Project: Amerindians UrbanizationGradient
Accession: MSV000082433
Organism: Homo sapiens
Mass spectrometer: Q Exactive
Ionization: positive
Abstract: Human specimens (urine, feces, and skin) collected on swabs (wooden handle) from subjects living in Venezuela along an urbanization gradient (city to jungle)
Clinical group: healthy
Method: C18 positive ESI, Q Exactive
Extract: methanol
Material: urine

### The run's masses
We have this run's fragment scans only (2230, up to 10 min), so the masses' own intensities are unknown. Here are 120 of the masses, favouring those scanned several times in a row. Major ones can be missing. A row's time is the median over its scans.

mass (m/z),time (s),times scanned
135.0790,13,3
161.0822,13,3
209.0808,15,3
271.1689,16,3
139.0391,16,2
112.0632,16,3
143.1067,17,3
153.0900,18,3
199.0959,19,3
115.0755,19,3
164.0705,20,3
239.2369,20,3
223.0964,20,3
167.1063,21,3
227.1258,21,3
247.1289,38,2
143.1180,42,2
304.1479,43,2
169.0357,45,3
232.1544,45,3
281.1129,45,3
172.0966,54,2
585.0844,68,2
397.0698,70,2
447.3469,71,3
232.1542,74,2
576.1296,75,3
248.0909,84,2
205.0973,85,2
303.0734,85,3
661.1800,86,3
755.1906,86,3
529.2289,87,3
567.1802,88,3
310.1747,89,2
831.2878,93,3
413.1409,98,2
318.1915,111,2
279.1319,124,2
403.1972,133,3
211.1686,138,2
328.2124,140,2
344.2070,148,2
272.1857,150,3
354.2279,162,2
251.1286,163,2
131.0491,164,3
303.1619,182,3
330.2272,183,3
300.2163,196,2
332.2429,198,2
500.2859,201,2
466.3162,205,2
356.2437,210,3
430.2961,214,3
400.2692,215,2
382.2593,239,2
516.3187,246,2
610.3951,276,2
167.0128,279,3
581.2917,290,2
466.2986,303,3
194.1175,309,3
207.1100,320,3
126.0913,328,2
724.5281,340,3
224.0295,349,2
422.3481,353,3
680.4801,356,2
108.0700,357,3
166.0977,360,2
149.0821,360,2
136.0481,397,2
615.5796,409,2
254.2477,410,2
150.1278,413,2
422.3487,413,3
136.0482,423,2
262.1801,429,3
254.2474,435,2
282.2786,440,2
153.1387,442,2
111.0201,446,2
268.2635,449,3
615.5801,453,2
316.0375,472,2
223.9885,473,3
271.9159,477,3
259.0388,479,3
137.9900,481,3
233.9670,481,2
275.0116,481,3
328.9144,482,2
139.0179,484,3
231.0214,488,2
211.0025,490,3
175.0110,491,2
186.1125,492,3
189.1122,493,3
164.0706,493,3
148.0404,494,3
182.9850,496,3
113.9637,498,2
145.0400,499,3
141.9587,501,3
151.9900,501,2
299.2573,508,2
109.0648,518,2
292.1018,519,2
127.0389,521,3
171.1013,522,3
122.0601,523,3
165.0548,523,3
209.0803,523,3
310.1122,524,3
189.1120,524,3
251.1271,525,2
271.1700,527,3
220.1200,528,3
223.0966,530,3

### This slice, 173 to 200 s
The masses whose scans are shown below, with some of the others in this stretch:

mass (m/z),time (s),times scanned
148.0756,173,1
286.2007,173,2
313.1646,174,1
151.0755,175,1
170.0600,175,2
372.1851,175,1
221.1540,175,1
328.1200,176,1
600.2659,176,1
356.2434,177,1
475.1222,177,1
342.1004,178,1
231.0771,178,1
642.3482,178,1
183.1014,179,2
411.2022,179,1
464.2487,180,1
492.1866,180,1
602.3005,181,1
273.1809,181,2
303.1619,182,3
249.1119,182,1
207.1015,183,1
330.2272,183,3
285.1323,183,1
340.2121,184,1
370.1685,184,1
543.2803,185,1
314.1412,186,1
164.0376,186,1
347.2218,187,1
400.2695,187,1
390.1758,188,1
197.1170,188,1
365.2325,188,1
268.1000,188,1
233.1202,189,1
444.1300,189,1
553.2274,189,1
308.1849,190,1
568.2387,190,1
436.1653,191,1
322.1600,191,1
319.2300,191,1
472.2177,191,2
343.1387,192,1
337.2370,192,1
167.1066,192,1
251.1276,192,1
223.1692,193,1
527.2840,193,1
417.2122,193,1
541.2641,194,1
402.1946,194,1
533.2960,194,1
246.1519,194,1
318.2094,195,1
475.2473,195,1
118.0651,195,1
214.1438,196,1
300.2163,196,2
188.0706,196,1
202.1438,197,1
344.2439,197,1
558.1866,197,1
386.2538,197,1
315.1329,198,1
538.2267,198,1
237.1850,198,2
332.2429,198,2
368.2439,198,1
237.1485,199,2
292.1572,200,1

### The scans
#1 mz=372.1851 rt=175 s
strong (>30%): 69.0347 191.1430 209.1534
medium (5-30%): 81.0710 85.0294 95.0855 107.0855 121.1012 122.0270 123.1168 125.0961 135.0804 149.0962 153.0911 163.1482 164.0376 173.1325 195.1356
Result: C18H30NO5S+; most likely C18H29NO5S as [M+H]+. No structure assigned. (p = 0.89). Likely class: Carboxylic acids and derivatives.
Peaks:
85.0294 C4H5O2+
95.0855 C7H11+
107.0855 C8H11+
121.1012 C9H13+
122.0270 C3H8NO2S+
123.1168 C9H15+
125.0961 C8H13O+
135.0804 C9H11O+
149.0962 C10H13O+
153.0911 C9H13O2+
163.1482 C12H19+
164.0376 C5H10NO3S+
173.1325 C13H17+ (C5H13NO5S lost)
191.1430 C13H19O+ (C5H11NO4S lost)
209.1534 C13H21O2+ (C5H9NO3S lost)

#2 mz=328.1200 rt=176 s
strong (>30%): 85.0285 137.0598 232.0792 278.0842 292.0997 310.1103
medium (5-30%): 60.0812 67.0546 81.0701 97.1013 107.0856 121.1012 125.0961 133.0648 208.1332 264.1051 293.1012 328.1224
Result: Precursor loses H2O to 310.1103, 2 H2O to 292.0997, CH2O2 + H2O to 264.1051. Candidate ion formulas, none certain: C15H22NO5S+, score 0.56. The first would be C15H21NO5S as [M+H]+. If C15H22NO5S+: assigned ions: 310.1103 C15H20NO4S+, 292.0997 C15H18NO3S+, 278.0842 C14H16NO3S+, 264.1051 C14H18NO2S+, 232.0792 C13H14NOS+, 208.1332 C12H18NO2+, 137.0598 C8H9O2+, 133.0648 C9H9O+, 125.0961 C8H13O+, 121.1012 C9H13+, 107.0856 C8H11+, 97.1013 C7H13+, 85.0285 C4H5O2+, 81.0701 C6H9+, 67.0546 C5H7+, 60.0812 C3H10N+.

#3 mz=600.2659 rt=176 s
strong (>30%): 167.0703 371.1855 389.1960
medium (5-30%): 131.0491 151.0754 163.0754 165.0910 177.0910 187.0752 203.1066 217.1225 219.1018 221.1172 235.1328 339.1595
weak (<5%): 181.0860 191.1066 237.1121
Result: C28H42NO13+; most likely C28H38O13 as [M+NH4]+. No structure assigned. (p = 0.98). Likely class: Lignan glycosides.
Peaks:
131.0491 C9H7O+
151.0754 C9H11O2+
163.0754 C10H11O2+
165.0910 C10H13O2+
167.0703 C9H11O3+
177.0910 C11H13O2+
181.0860 C10H13O3+
187.0752 C12H11O2+
191.1066 C12H15O2+
203.1066 C13H15O2+
217.1225 C14H17O2+
219.1018 C13H15O3+
221.1172 C13H17O3+
235.1328 C14H19O3+
237.1121 C13H17O4+
371.1855 C22H27O5+
389.1960 C22H29O6+

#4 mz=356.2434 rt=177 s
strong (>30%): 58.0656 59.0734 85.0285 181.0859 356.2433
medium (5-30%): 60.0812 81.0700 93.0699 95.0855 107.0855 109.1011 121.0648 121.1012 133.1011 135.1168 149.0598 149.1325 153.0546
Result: CAR 12:2;O, C19H33NO5, [M+H]+; acylcarnitine by its class-specific fragments.
Peaks:
58.0656 C3H8N+
60.0812 C3H10N+
81.0700 C6H9+
85.0285 C4H5O2+
93.0699 C7H9+
95.0855 C7H11+
107.0855 C8H11+
109.1011 C8H13+
121.0648 C8H9O+
121.1012 C9H13+
133.1011 C10H13+
135.1168 C10H15+
149.0598 C9H9O2+
149.1325 C11H17+
153.0546 C8H9O3+
181.0859 C10H13O3+ (C9H21NO2 lost)
356.2433 C19H34NO5+ precursor

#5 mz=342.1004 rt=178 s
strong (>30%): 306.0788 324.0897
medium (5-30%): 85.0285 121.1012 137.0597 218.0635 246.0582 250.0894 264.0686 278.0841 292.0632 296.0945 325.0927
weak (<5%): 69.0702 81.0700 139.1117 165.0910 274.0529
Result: C15H20NO6S+; most likely C15H19NO6S as [M+H]+. No structure assigned. (p = 0.93).
Peaks:
69.0702 C5H9+
85.0285 C4H5O2+
121.1012 C9H13+
137.0597 C8H9O2+
139.1117 C9H15O+
218.0635 C12H12NOS+ (C3H8O5 lost)
246.0582 C13H12NO2S+
250.0894 C13H16NO2S+ (C2H4O4 lost)
264.0686 C13H14NO3S+ (C2H6O3 lost)
278.0841 C14H16NO3S+ (CH2O2 + H2O lost)
292.0632 C14H14NO4S+
296.0945 C14H18NO4S+ (CH2O2 lost)
306.0788 C15H16NO4S+ (2 H2O lost)
324.0897 C15H18NO5S+ (H2O lost)

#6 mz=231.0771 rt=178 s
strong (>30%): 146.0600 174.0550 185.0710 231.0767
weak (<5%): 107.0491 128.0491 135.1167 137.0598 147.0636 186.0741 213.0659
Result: C12H11N2O3+; most likely C12H10N2O3 as [M+H]+. No structure assigned. (p = 0.98). Likely class: Carboxylic acids and derivatives.
Candidates for C12H10N2O3 [M+H]+, with the chance of each:
2-(quinoline-2-carbonylamino)acetic acid, O=C(O)CNC(=O)c1ccc2ccccc2n1 0.45
2-(isoquinoline-1-carbonylamino)acetic acid, O=C(O)CNC(=O)c1nccc2ccccc12 (in silico) 0.08
none of these 0.47
Peaks:
146.0600 C9H8NO+ (C3H3NO2 lost)
174.0550 C10H8NO2+ (C2H3NO lost)
185.0710 C11H9N2O+ (CH2O2 lost)
231.0767 C12H11N2O3+ precursor

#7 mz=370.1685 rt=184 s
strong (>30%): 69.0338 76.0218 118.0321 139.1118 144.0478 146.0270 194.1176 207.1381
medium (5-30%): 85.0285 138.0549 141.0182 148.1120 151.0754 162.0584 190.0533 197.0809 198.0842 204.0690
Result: C18H28NO5S+; most likely C18H27NO5S as [M+H]+. No structure assigned. (p = 0.96). Likely class: Carboxylic acids and derivatives.
Candidates for C18H27NO5S [M+H]+, with the chance of each:
CC(=O)NC(CSC(C)CC(=O)C1C(C)=CC(=O)CC1(C)C)C(=O)O (in silico) 0.12
none of these 0.88
Peaks:
69.0338 C4H5O+
76.0218 C2H6NS+
85.0285 C4H5O2+
118.0321 C4H8NOS+
138.0549 C7H8NO2+
139.1118 C9H15O+
141.0182 C6H5O4+
144.0478 C6H10NOS+
146.0270 C5H8NO2S+
148.1120 C10H14N+
151.0754 C9H11O2+
162.0584 C6H12NO2S+
190.0533 C7H12NO3S+ (C11H16O2 lost)
194.1176 C11H16NO2+ (C7H12O3S lost)
197.0809 C10H13O4+ (C8H15NOS lost)
204.0690 C8H14NO3S+ (C10H14O2 lost)
207.1381 C13H19O2+ (C5H9NO3S lost)

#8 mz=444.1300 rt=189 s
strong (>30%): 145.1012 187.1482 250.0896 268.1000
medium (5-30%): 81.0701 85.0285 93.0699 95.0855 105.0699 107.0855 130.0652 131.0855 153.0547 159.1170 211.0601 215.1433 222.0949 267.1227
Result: By mass alone: 159.1170 C12H15+, 153.0547 C8H9O3+, 145.1012 C11H13+, 131.0855 C10H11+, 130.0652 C9H8N+, 107.0855 C8H11+, 105.0699 C8H9+, 95.0855 C7H11+, 93.0699 C7H9+, 85.0285 C4H5O2+, 81.0701 C6H9+. Often a marker: 130.0652 (indole methylene); isomers are possible. Candidate ion formulas, none certain: C19H26NO9S+, score 0.21; C23H26NO4S2+, score 0.17.

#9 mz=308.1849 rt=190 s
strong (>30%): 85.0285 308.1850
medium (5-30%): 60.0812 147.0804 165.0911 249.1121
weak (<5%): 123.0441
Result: The ion is C17H26NO4+. (p = 1.00).
Peaks:
60.0812 C3H10N+
85.0285 C4H5O2+
123.0441 C7H7O2+ (C10H19NO2 lost)
147.0804 C10H11O+ (C7H15NO3 lost)
165.0911 C10H13O2+ (C7H13NO2 lost)
249.1121 C14H17O4+ (C3H9N lost)
308.1850 C17H26NO4+ precursor

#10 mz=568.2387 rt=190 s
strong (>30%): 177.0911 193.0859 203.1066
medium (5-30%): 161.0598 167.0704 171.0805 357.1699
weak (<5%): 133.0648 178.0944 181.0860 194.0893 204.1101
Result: C27H38NO12+; most likely C27H34O12 as [M+NH4]+. No structure assigned. (p = 0.99).
Peaks:
161.0598 C10H9O2+
167.0704 C9H11O3+
171.0805 C12H11O+
177.0911 C11H13O2+
181.0860 C10H13O3+
193.0859 C11H13O3+
203.1066 C13H15O2+
357.1699 C21H25O5+

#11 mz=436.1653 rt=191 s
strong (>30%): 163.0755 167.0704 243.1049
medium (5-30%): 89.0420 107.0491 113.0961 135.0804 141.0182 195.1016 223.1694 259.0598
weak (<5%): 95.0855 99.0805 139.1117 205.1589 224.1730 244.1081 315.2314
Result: By mass alone: 113.0961 C7H13O+.

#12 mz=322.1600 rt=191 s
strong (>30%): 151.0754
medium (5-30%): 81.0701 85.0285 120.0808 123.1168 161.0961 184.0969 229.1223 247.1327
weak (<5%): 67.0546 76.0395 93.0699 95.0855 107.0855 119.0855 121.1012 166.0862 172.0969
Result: By mass alone: 123.1168 C9H15+, 120.0808 C8H10N+, 85.0285 C4H5O2+, 81.0701 C6H9+. Often a marker: 120.0808 (phenylalanine immonium); isomers are possible. Candidate ion formulas, none certain: C14H29NO3PS+, score 0.13; C12H24N3O7+, score 0.09.

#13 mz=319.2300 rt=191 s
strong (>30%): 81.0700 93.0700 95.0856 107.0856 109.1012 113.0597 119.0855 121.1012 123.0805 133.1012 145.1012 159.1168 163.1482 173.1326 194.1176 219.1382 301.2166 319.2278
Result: By mass alone: 119.0855 C9H11+, 109.1012 C8H13+, 107.0856 C8H11+, 95.0856 C7H11+, 93.0700 C7H9+, 81.0700 C6H9+.

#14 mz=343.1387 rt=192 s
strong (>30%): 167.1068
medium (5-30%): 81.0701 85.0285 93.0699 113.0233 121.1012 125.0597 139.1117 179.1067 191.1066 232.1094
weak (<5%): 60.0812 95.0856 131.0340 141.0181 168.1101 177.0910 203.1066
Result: Best ion formula, uncertain: C16H23O8+. Another ion of the same compound would help confirm this. (p = 0.77).
Peaks:
81.0701 C6H9+
85.0285 C4H5O2+
93.0699 C7H9+
113.0233 C5H5O3+
121.1012 C9H13+
125.0597 C7H9O2+
131.0340 C5H7O4+
139.1117 C9H15O+
167.1068 C10H15O2+ (C6H8O6 lost)
179.1067 C11H15O2+ (C5H8O6 lost)
191.1066 C12H15O2+ (C4H8O6 lost)
203.1066 C13H15O2+ (C3H8O6 lost)

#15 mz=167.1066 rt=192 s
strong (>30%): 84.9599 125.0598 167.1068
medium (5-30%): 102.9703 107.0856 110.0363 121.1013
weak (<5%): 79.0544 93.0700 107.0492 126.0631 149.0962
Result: C10H15O2+; most likely C10H14O2 as [M+H]+. No structure assigned. (p = 0.86).
Peaks:
93.0700 C7H9+ (C3H6O2 lost)
107.0492 C7H7O+ (C3H8O lost)
107.0856 C8H11+ (C2H4O2 lost)
121.1013 C9H13+ (CH2O2 lost)
125.0598 C7H9O2+ (C3H6 lost)
167.1068 C10H15O2+ precursor

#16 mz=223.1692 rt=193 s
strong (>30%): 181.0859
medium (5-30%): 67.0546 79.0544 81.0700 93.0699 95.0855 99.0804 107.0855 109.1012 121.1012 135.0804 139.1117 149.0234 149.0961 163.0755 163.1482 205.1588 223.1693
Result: The ion is C14H23O2+. (p = 0.97).
Peaks:
67.0546 C5H7+ (C9H16O2 lost)
79.0544 C6H7+ (C8H16O2 lost)
81.0700 C6H9+ (C8H14O2 lost)
93.0699 C7H9+ (C7H14O2 lost)
95.0855 C7H11+ (C7H12O2 lost)
99.0804 C6H11O+ (C8H12O lost)
107.0855 C8H11+ (C6H12O2 lost)
109.1012 C8H13+ (C6H10O2 lost)
121.1012 C9H13+ (C5H10O2 lost)
135.0804 C9H11O+ (C5H12O lost)
139.1117 C9H15O+ (C5H8O lost)
149.0961 C10H13O+ (C4H10O lost)
163.1482 C12H19+ (C2H4O2 lost)
205.1588 C14H21O+ (H2O lost)
223.1693 C14H23O2+ precursor

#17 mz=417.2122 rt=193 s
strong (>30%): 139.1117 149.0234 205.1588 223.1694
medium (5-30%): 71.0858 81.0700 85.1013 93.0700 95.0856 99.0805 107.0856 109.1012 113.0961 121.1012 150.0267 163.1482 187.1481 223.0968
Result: Best ion formula, uncertain: C20H33O9+. (p = 0.81).
Peaks:
71.0858 C5H11+
81.0700 C6H9+
85.1013 C6H13+
93.0700 C7H9+
95.0856 C7H11+
99.0805 C6H11O+
107.0856 C8H11+
109.1012 C8H13+
113.0961 C7H13O+
121.1012 C9H13+
139.1117 C9H15O+
149.0234 C8H5O3+
163.1482 C12H19+
187.1481 C14H19+
205.1588 C14H21O+
223.0968 C12H15O4+ (C8H18O5 lost)
223.1694 C14H23O2+ (C6H10O7 lost)

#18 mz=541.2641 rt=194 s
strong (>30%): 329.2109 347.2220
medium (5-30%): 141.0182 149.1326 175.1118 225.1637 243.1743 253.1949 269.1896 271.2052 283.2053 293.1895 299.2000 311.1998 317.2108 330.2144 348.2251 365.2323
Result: Tentatively CC12CCC(OC3OC(C(=O)O)C(O)C(O)C3O)CC1CCC1C2C(=O)CC2(C)C1CCC2(O)C(=O)CO or a related isomer (C27H40O11, [M+H]+). (p = 0.52). Likely class: Steroids and steroid derivatives.
Candidates for C27H40O11 [M+H]+, with the chance of each:
CC12CCC(OC3OC(C(=O)O)C(O)C(O)C3O)CC1CCC1C2C(=O)CC2(C)C1CCC2(O)C(=O)CO 0.33
CC12CCC(O)CC1CCC1C2C(=O)CC2(C)C1CCC2(O)C(=O)COC1OC(C(=O)O)C(O)C(O)C1O 0.23
none of these 0.44
Peaks:
141.0182 C6H5O4+
149.1326 C11H17+
175.1118 C12H15O+
225.1637 C17H21+
243.1743 C17H23O+
253.1949 C19H25+
269.1896 C19H25O+
271.2052 C19H27O+
283.2053 C20H27O+
293.1895 C21H25O+
299.2000 C20H27O2+
311.1998 C21H27O2+
317.2108 C20H29O3+
329.2109 C21H29O3+
347.2220 C21H31O4+ (C6H10O7 lost)
365.2323 C21H33O5+ (C6H8O6 lost)

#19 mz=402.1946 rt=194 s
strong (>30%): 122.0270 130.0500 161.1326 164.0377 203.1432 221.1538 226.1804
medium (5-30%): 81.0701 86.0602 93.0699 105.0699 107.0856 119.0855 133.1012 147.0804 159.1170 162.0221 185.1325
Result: Best ion formula, uncertain: C19H32NO6S+. (p = 0.83).
Peaks:
81.0701 C6H9+
86.0602 C4H8NO+
93.0699 C7H9+
105.0699 C8H9+
107.0856 C8H11+
119.0855 C9H11+
122.0270 C3H8NO2S+
130.0500 C5H8NO3+
133.1012 C10H13+
147.0804 C10H11O+
159.1170 C12H15+
161.1326 C12H17+
162.0221 C5H8NO3S+
164.0377 C5H10NO3S+
185.1325 C14H17+
203.1432 C14H19O+ (C5H13NO5S lost)
221.1538 C14H21O2+ (C5H11NO4S lost)
226.1804 C13H24NO2+ (C6H8O4S lost)

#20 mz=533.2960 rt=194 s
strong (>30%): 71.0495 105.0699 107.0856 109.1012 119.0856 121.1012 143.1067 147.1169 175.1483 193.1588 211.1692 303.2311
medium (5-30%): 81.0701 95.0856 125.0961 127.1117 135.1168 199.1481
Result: Candidate ion formulas, none certain: C26H45O11+, score 0.78. The first would be C26H44O11 as [M+H]+. If C26H45O11+: peaks explained: 303.2311 C20H31O2+, 211.1692 C13H23O2+, 199.1481 C15H19+, 193.1588 C13H21O+, 175.1483 C13H19+, 147.1169 C11H15+, 143.1067 C8H15O2+, 135.1168 C10H15+, 127.1117 C8H15O+, 125.0961 C8H13O+, 121.1012 C9H13+, 119.0856 C9H11+, 109.1012 C8H13+, 107.0856 C8H11+, 105.0699 C8H9+, 95.0856 C7H11+, 81.0701 C6H9+, 71.0495 C4H7O+.

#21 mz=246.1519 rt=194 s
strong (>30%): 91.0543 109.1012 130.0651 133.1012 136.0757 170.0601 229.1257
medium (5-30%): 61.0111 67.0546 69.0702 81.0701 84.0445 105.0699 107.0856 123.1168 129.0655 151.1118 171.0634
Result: The ion is C12H24NO2S+. (p = 0.97).
Peaks:
61.0111 C2H5S+ (C10H19NO2 lost)
67.0546 C5H7+ (C7H17NO2S lost)
69.0702 C5H9+ (C7H15NO2S lost)
81.0701 C6H9+ (C6H15NO2S lost)
84.0445 C4H6NO+ (C8H18OS lost)
91.0543 C7H7+
105.0699 C8H9+
107.0856 C8H11+
109.1012 C8H13+ (C4H11NO2S lost)
123.1168 C9H15+ (C3H9NO2S lost)
133.1012 C10H13+
151.1118 C10H15O+
229.1257 C12H21O2S+ (NH3 lost)

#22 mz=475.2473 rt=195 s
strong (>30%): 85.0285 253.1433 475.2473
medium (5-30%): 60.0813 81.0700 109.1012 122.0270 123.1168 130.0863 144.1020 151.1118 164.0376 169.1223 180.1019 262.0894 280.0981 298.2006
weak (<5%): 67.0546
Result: C22H39N2O7S+; most likely C22H38N2O7S as [M+H]+. No structure assigned. (p = 0.79).
Candidates for C22H38N2O7S [M+H]+, with the chance of each:
CCCCCC=CC(CC(=O)OC(CC(=O)[O-])C[N+](C)(C)C)SCC(NC(C)=O)C(=O)O (in silico) 0.15
none of these 0.85
Peaks:
60.0813 C3H10N+
67.0546 C5H7+
81.0700 C6H9+
85.0285 C4H5O2+
109.1012 C8H13+
122.0270 C3H8NO2S+
123.1168 C9H15+
130.0863 C6H12NO2+
144.1020 C7H14NO2+
151.1118 C10H15O+
164.0376 C5H10NO3S+
169.1223 C10H17O2+
180.1019 C10H14NO2+
253.1433 C14H21O4+
298.2006 C16H28NO4+ (C6H11NO3S lost)
475.2473 C22H39N2O7S+ precursor

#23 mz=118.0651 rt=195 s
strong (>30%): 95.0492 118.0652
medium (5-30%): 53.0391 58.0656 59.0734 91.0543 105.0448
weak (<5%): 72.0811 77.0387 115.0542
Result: The ion is C8H8N+.

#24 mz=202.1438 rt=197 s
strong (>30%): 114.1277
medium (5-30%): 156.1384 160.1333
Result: [M+H]+ of C10H19NO3, probably N-Acetylaminooctanoic acid, CCCCCCC(NC(C)=O)C(=O)O. (p = 0.73). Likely class: Carboxylic acids and derivatives.
Candidates for C10H19NO3 [M+H]+, with the chance of each:
N-Acetylaminooctanoic acid, CCCCCCC(NC(C)=O)C(=O)O 0.73
none of these 0.27
Peaks:
114.1277 C7H16N+ (C3H4O3 lost)
156.1384 C9H18NO+ (CH2O2 lost)
160.1333 C8H18NO2+ (C2H2O lost)

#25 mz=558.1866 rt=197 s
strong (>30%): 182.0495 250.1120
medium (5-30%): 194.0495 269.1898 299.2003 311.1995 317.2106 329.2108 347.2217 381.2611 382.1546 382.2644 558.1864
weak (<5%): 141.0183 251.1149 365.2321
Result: C22H32N5O10S+; most likely C22H31N5O10S as [M+H]+. No structure assigned. (p = 0.92). Likely class: Purine nucleosides.
Peaks:
182.0495 C6H8N5S+
194.0495 C7H8N5S+
269.1898 C19H25O+
382.1546 C16H24N5O4S+ (C6H8O6 lost)
558.1864 C22H32N5O10S+ precursor

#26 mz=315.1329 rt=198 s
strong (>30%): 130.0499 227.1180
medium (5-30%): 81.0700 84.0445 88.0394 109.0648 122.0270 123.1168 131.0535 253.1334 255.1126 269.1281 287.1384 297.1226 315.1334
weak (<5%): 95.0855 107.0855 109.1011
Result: C17H19N2O4+; most likely C17H18N2O4 as [M+H]+. No structure assigned. (p = 0.84).
Candidates for C17H18N2O4 [M+H]+, with the chance of each:
CC(=O)NC(CCC(=O)Nc1ccc2ccccc2c1)C(=O)O (in silico) 0.10
CC(=O)NC(CNc1ccc2cc(C(C)=O)ccc2c1)C(=O)O (in silico) 0.05
CC(=O)NC(CNc1ccc2ccc(C(C)=O)cc2c1)C(=O)O (in silico) 0.03
none of these 0.82
Peaks:
81.0700 C6H9+
84.0445 C4H6NO+
88.0394 C3H6NO2+
95.0855 C7H11+
107.0855 C8H11+
109.0648 C7H9O+
109.1011 C8H13+
123.1168 C9H15+ (C8H4N2O4 lost)
130.0499 C5H8NO3+ (C12H11NO lost)
227.1180 C14H15N2O+ (C3H4O3 lost)
253.1334 C16H17N2O+ (CH2O3 lost)
255.1126 C15H15N2O2+ (C2H4O2 lost)
269.1281 C16H17N2O2+ (CH2O2 lost)
287.1384 C16H19N2O3+ (CO lost)
297.1226 C17H17N2O3+ (H2O lost)
315.1334 C17H19N2O4+ precursor

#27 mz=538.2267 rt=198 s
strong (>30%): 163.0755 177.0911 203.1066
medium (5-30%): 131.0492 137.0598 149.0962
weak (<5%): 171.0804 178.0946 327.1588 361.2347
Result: C26H36NO11+; most likely C26H32O11 as [M+NH4]+. No structure assigned. (p = 0.99).
Peaks:
131.0492 C9H7O+
137.0598 C8H9O2+
149.0962 C10H13O+
163.0755 C10H11O2+
177.0911 C11H13O2+
203.1066 C13H15O2+
327.1588 C20H23O4+

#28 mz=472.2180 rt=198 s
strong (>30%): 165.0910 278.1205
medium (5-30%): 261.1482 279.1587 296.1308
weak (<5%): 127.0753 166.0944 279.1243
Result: Tentatively alpha-CEHC glucuronide, Cc1c(C)c2c(c(C)c1OC1OC(C(=O)O)C(O)C(O)C1O)CCC(C)(CCC(=O)O)O2 or a related isomer (C22H30O10, [M+NH4]+). (p = 0.67). Likely class: Organooxygen compounds.
Candidates for C22H30O10 [M+NH4]+, with the chance of each:
alpha-CEHC glucuronide, Cc1c(C)c2c(c(C)c1OC1OC(C(=O)O)C(O)C(O)C1O)CCC(C)(CCC(=O)O)O2 0.13
none of these 0.87
Peaks:
165.0910 C10H13O2+
261.1482 C16H21O3+
279.1587 C16H23O4+ (C6H11NO6 lost)

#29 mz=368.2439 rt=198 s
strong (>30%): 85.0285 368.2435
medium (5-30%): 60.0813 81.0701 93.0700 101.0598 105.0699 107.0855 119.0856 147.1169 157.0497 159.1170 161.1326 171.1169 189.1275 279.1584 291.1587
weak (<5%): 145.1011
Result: Lipid: CAR 13:3;O (C20H33NO5, [M+H]+).
Peaks:
60.0813 C3H10N+
81.0701 C6H9+
85.0285 C4H5O2+
93.0700 C7H9+
101.0598 C5H9O2+
105.0699 C8H9+
107.0855 C8H11+
119.0856 C9H11+
145.1011 C11H13+
147.1169 C11H15+
157.0497 C7H9O4+
159.1170 C12H15+
161.1326 C12H17+
171.1169 C13H15+
189.1275 C13H17O+ (C7H17NO4 lost)
279.1584 C16H23O4+ (C4H11NO lost)
291.1587 C17H23O4+
368.2435 C20H34NO5+ precursor

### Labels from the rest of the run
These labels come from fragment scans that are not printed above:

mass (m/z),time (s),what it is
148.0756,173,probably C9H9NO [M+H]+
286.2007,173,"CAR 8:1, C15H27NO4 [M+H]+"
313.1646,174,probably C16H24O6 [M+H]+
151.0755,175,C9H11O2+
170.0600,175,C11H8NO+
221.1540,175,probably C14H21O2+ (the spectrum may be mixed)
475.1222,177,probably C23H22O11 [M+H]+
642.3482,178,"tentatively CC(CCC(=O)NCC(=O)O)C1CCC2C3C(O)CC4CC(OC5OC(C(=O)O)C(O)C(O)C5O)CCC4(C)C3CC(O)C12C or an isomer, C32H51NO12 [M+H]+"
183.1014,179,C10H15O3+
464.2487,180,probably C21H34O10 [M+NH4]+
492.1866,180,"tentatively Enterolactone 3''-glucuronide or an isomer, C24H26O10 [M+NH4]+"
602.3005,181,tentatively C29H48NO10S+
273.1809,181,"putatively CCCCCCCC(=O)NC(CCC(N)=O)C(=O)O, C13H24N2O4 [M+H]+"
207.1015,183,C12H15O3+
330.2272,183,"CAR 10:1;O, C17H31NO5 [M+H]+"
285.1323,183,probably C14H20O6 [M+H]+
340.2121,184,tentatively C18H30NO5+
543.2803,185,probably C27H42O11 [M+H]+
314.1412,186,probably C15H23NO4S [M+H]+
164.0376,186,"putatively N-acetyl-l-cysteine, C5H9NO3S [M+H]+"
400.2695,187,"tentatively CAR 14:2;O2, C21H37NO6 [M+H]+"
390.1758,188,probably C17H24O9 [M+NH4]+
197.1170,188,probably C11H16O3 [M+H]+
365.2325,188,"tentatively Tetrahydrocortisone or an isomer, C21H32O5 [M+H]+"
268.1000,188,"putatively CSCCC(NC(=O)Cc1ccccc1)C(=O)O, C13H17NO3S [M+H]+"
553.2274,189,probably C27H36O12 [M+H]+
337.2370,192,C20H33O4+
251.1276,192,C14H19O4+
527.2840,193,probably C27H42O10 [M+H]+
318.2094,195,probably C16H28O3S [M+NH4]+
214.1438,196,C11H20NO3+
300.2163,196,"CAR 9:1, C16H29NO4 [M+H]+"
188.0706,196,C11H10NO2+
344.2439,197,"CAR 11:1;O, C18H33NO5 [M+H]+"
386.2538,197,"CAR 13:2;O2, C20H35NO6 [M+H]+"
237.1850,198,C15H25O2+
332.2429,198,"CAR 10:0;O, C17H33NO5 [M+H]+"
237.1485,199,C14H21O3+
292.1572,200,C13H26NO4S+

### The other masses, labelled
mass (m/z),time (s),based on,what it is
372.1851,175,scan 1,probably C18H29NO5S [M+H]+
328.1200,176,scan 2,not assigned
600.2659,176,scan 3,probably C28H38O13 [M+NH4]+
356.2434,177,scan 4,"CAR 12:2;O, C19H33NO5 [M+H]+"
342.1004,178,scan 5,probably C15H19NO6S [M+H]+
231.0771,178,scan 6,probably C12H10N2O3 [M+H]+
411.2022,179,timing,probably [M+H-2H2O]+ of the molecule that gives 464.2487 (C21H34O10)
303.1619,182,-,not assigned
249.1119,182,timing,probably [M+H-2H2O]+ of the molecule that gives 285.1323 (C14H20O6)
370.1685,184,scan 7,probably C18H27NO5S [M+H]+
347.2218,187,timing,probably [M+H-H2O]+ of the molecule that gives 365.2325 (tentatively Tetrahydrocortisone or an isomer)
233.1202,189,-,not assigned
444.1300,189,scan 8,not assigned
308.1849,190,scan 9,C17H26NO4+
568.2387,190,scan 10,probably C27H34O12 [M+NH4]+
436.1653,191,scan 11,not assigned
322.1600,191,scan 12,not assigned
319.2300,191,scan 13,not assigned
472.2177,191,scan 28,"tentatively alpha-CEHC glucuronide or an isomer, C22H30O10 [M+NH4]+"
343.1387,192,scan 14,tentatively C16H23O8+
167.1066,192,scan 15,probably C10H14O2 [M+H]+
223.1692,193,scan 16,C14H23O2+
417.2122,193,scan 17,tentatively C20H33O9+
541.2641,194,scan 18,"tentatively CC12CCC(OC3OC(C(=O)O)C(O)C(O)C3O)CC1CCC1C2C(=O)CC2(C)C1CCC2(O)C(=O)CO or an isomer, C27H40O11 [M+H]+"
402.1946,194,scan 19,tentatively C19H32NO6S+
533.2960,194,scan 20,not assigned
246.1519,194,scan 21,C12H24NO2S+
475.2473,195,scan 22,probably C22H38N2O7S [M+H]+
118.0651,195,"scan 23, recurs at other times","probably C8H8N+ (perhaps background, or a peak's tail)"
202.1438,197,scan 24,"likely N-Acetylaminooctanoic acid, C10H19NO3 [M+H]+"
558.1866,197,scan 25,probably C22H31N5O10S [M+H]+
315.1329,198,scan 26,probably C17H18N2O4 [M+H]+
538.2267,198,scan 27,probably C26H32O11 [M+NH4]+
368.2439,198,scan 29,"CAR 13:3;O, C20H33NO5 [M+H]+"

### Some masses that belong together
- At 180 s, 2 masses probably come from one molecule, C21H34O10: 464.2487 [M+NH4]+ and 411.2022 [M+H-2H2O]+.
- At 183 s, 2 masses probably come from one molecule, C14H20O6: 285.1323 [M+H]+ and 249.1119 [M+H-2H2O]+.
- At 188 s, 2 masses probably come from one molecule, tentatively Tetrahydrocortisone or an isomer (C21H32O5): 365.2325 [M+H]+ and 347.2218 [M+H-H2O]+.